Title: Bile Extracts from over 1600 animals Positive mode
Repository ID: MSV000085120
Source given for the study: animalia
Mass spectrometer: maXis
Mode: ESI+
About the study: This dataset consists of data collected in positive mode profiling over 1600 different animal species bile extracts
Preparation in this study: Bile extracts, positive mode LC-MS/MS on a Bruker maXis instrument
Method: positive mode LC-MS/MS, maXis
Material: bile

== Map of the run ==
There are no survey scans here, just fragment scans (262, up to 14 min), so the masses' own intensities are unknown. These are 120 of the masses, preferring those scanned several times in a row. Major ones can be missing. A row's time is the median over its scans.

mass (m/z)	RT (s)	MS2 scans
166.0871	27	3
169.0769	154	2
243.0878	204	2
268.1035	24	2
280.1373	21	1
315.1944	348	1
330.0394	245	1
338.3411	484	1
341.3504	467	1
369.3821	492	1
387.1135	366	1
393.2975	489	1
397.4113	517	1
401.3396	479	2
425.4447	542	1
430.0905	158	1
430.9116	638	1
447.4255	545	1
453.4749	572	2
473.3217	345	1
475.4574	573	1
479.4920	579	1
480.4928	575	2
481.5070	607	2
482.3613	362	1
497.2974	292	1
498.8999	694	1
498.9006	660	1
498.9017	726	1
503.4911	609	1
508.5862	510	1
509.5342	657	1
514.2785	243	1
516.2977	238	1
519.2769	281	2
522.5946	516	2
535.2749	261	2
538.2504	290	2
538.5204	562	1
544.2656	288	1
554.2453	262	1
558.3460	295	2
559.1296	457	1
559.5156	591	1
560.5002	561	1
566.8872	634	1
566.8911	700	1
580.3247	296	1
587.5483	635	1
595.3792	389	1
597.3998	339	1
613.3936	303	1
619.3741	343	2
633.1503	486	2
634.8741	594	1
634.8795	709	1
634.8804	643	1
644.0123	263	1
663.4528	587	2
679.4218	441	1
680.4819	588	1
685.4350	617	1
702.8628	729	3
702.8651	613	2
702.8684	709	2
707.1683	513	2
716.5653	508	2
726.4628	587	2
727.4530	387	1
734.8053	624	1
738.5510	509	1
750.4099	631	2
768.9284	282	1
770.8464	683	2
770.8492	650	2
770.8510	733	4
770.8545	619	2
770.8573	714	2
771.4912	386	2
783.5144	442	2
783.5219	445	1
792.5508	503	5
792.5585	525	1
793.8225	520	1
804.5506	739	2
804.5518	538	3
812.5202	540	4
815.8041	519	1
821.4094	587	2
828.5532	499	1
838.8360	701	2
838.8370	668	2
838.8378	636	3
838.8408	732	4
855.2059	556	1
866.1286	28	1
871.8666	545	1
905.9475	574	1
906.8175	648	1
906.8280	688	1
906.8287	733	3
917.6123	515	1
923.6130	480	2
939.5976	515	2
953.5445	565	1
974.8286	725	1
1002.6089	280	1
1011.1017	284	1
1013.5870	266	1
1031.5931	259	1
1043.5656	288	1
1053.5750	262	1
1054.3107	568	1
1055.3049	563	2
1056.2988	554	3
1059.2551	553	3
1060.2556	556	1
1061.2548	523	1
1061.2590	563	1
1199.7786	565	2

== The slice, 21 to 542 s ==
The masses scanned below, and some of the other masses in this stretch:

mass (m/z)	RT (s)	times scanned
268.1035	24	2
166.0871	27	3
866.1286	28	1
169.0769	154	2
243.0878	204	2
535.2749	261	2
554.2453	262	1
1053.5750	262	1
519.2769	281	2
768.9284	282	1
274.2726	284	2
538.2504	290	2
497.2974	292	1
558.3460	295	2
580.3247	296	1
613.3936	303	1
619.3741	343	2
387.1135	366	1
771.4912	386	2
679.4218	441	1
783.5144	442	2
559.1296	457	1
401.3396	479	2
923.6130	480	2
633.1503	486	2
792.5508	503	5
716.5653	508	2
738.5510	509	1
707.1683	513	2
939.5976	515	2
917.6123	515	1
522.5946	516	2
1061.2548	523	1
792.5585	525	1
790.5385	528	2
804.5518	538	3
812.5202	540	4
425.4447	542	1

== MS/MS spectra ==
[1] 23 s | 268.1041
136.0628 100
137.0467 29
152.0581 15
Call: Tentatively Adenosine, Nc1ncnc2c1ncn2C1OC(CO)C(O)C1O (C10H13N5O4, [M+H]+). Estimated probability 0.64. Class: Purine nucleosides.
Structure candidates for C10H13N5O4 [M+H]+, most likely first: Adenosine, Nc1ncnc2c1ncn2C1OC(CO)C(O)C1O: 0.64 | 2'-Deoxyguanosine, N=c1nc(O)c2ncn(C3CC(O)C(CO)O3)c2[nH]1: 0.03 | not listed: 0.33

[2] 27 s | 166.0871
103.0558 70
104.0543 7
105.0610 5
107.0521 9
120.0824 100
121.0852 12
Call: Best ion formula, uncertain: C9H12NO2+. A better scan would help confirm this.

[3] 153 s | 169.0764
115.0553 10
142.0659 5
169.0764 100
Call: Tentatively Norharman, c1ccc2c(c1)[nH]c1cnccc12 (C11H8N2, [M+H]+). Estimated probability 0.63. Class: Indoles and derivatives.
Structure candidates for C11H8N2 [M+H]+, most likely first: Norharman, c1ccc2c(c1)[nH]c1cnccc12: 0.63 | Carboline, c1ccc2c(c1)[nH]c1ncccc12: 0.04 | not listed: 0.33
Annotated peaks: 169.0764 precursor | 142.0659 C10H8N+ | 115.0553 C9H7+

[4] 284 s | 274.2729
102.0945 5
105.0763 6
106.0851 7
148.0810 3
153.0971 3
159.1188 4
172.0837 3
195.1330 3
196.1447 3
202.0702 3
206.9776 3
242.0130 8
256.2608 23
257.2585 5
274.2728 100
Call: Ion C16H36NO2+, likely [M+H]+ of C16H35NO2; structure open.

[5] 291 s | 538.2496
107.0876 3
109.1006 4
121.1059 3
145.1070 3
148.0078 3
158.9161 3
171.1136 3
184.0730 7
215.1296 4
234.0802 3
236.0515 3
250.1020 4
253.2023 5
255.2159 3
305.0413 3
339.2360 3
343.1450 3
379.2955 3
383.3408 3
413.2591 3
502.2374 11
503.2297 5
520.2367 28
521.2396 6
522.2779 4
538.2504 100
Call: Losses from the precursor: H2O to 520.2367. By mass alone: 145.1070 C5H13N4O+.

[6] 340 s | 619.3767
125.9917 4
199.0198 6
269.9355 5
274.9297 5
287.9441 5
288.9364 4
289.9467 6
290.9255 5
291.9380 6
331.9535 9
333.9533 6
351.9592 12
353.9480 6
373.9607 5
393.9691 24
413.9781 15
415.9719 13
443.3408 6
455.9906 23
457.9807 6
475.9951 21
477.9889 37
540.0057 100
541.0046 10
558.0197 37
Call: Composition C35H55O9+; not identified further. A better scan would help confirm this. Some main peaks are unassigned, so the spectrum may be mixed.

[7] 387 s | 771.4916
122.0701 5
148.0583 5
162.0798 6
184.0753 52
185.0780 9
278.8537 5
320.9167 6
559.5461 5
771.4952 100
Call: A weak lead: PS 34:5, C40H68NO10P, [M+NH4]+. Estimated probability 0.61.
Annotated peaks: 771.4952 precursor | 559.5461 C38H71O2+ | 184.0753 C12H10NO+

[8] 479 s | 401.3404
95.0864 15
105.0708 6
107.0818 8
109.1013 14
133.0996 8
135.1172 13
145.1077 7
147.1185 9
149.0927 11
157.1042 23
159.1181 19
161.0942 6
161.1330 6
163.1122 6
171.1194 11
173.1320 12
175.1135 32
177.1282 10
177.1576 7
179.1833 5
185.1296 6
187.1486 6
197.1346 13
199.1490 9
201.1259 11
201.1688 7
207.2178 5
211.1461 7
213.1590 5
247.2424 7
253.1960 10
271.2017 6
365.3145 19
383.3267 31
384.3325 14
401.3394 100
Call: Composition C27H45O2+; not identified further.

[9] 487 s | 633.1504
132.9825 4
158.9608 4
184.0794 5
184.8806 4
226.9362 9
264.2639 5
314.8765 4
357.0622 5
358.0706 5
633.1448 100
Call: Likely siloxane background ion. A better scan would help confirm this. Estimated probability 0.93.

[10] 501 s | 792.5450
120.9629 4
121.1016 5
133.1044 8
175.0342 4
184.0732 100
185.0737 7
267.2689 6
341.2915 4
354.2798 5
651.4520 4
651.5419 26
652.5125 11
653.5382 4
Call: Best ion formula, uncertain: C45H79NO8P+.
Annotated peaks: 354.2798 C24H36NO+ | 267.2689 C18H35O+ | 184.0732 C5H15NO4P+ | 121.1016 C9H13+

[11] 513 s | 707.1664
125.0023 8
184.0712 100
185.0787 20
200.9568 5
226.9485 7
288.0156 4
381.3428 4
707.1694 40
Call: Likely siloxane background ion. A better scan would help confirm this. Estimated probability 0.93.

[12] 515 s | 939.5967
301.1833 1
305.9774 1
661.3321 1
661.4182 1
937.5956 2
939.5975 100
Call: Best ion formula, uncertain: C51H88O13P+. A better scan would help confirm this.

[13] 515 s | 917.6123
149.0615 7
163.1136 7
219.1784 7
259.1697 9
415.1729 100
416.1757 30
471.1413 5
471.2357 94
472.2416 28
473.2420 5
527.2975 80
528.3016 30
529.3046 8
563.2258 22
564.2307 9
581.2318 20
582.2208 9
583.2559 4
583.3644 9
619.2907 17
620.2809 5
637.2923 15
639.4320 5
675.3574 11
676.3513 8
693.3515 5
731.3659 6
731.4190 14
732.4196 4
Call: Tentatively CC(C)(C)c1cc(CCC(=O)OCC(CO)(COC(=O)CCc2cc(C(C)(C)C)c(O)c(C(C)(C)C)c2)COC(=O)CCc2cc(C(C)(C)C)c(O)c(C(C)(C)C)c2)cc(C(C)(C)C)c1O (C56H84O10, [M+H]+). A better scan would help confirm this. Estimated probability 0.68.
Structure candidates for C56H84O10 [M+H]+, most likely first: CC(C)(C)c1cc(CCC(=O)OCC(CO)(COC(=O)CCc2cc(C(C)(C)C)c(O)c(C(C)(C)C)c2)COC(=O)CCc2cc(C(C)(C)C)c(O)c(C(C)(C)C)c2)cc(C(C)(C)C)c1O: 0.68 | not listed: 0.32
Annotated peaks: 731.4190 C44H59O9+ | 675.3574 C40H51O9+ | 619.2907 C36H43O9+ | 583.3644 C35H51O7+ | 583.2559 C32H39O10+ | 581.2318 C32H37O10+ | 563.2258 C32H35O9+ | 527.2975 C31H43O7+ | 415.1729 C23H27O7+ | 259.1697 C17H23O2+

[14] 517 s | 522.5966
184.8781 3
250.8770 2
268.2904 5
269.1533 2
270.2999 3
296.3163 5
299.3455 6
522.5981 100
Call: Best ion formula, uncertain: C36H76N+.

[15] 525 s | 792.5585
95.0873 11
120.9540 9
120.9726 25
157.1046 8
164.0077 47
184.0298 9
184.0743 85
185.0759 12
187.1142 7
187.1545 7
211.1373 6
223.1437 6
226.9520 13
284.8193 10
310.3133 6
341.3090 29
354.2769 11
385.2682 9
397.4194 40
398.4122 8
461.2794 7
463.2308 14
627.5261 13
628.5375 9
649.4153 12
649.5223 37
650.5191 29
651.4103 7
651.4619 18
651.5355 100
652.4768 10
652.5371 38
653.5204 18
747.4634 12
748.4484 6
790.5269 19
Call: Composition C45H79NO8P+; not identified further. Estimated probability 0.94. Class: Glycerophospholipids. A better scan would help confirm this.
Annotated peaks: 651.5355 C43H71O4+ | 649.5223 C43H69O4+ | 649.4153 C37H62O7P+ | 628.5375 C37H75NO4P+ | 461.2794 C27H42O4P+ | 223.1437 C10H24O3P+

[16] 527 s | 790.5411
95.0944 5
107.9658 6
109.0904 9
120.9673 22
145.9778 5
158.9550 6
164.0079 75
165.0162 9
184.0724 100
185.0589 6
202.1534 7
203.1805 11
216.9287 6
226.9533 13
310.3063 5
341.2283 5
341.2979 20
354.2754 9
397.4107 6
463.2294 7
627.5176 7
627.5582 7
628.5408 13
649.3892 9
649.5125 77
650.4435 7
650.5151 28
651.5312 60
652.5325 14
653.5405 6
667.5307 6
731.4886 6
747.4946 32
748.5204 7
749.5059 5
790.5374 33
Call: Ion C45H77NO8P+, likely [M+H]+ of C45H76NO8P; structure open. Estimated probability 0.82. Class: Glycerophospholipids. A better scan would help confirm this.
Annotated peaks: 790.5374 precursor | 749.5059 C43H74O8P+ | 748.5204 C43H75NO7P+ | 747.4946 C43H72O8P+ | 667.5307 C43H71O5+ | 649.3892 C36H58O8P+ | 203.1805 C15H23+ | 185.0589 C12H9O2+ | 184.0724 C5H15NO4P+ | 120.9673 C2H2O4P+

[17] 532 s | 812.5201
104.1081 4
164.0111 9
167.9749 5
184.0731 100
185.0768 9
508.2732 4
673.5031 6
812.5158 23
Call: Best ion formula, uncertain: C47H75NO8P+. A better scan would help confirm this. Estimated probability 0.78.
Annotated peaks: 812.5158 precursor | 184.0731 C5H15NO4P+ | 164.0111 C4H7NO4P+ | 104.1081 C5H14NO+

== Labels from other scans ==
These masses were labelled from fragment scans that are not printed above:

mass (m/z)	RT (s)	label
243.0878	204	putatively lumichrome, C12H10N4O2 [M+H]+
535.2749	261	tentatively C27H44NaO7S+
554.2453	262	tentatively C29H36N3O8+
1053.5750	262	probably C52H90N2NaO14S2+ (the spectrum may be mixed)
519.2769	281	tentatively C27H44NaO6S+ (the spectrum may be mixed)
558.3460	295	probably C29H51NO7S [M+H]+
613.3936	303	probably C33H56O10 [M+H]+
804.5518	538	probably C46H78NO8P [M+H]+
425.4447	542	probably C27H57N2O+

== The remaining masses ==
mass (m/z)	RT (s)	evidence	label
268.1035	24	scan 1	tentatively Adenosine, C10H13N5O4 [M+H]+
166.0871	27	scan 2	tentatively C9H12NO2+
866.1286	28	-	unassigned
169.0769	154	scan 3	tentatively Norharman, C11H8N2 [M+H]+
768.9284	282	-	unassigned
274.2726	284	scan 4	probably C16H35NO2 [M+H]+
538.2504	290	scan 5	unassigned
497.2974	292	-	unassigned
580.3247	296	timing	probably [M+Na]+ of the molecule that gives 558.3460 (C29H51NO7S)
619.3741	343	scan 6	probably C35H55O9+ (the spectrum may be mixed)
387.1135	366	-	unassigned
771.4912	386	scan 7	tentatively PS 34:5, C40H68NO10P [M+NH4]+
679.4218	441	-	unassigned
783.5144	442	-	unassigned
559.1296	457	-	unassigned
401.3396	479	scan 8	probably C27H45O2+
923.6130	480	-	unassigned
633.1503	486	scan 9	probably a siloxane background ion
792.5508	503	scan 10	tentatively C45H79NO8P+
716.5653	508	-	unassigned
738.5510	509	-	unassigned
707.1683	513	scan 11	probably a siloxane background ion
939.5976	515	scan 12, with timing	tentatively C51H88O13P+, though it may just be [M+Na]+ of the molecule that gives 917.6123 (C56H84O10), usually a lab contaminant
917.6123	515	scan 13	tentatively CC(C)(C)c1cc(CCC(=O)OCC(CO)(COC(=O)CCc2cc(C(C)(C)C)c(O)c(C(C)(C)C)c2)COC(=O)CCc2cc(C(C)(C)C)c(O)c(C(C)(C)C)c2)cc(C(C)(C)C)c1O, C56H84O10 [M+H]+, usually a lab contaminant
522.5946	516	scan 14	tentatively C36H76N+
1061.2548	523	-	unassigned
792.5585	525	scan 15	probably C45H79NO8P+
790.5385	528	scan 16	probably C45H76NO8P [M+H]+
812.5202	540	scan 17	tentatively C47H75NO8P+

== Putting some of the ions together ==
- At 295 s, 2 masses probably come from one molecule, C29H51NO7S: 558.3460 [M+H]+ and 580.3247 [M+Na]+.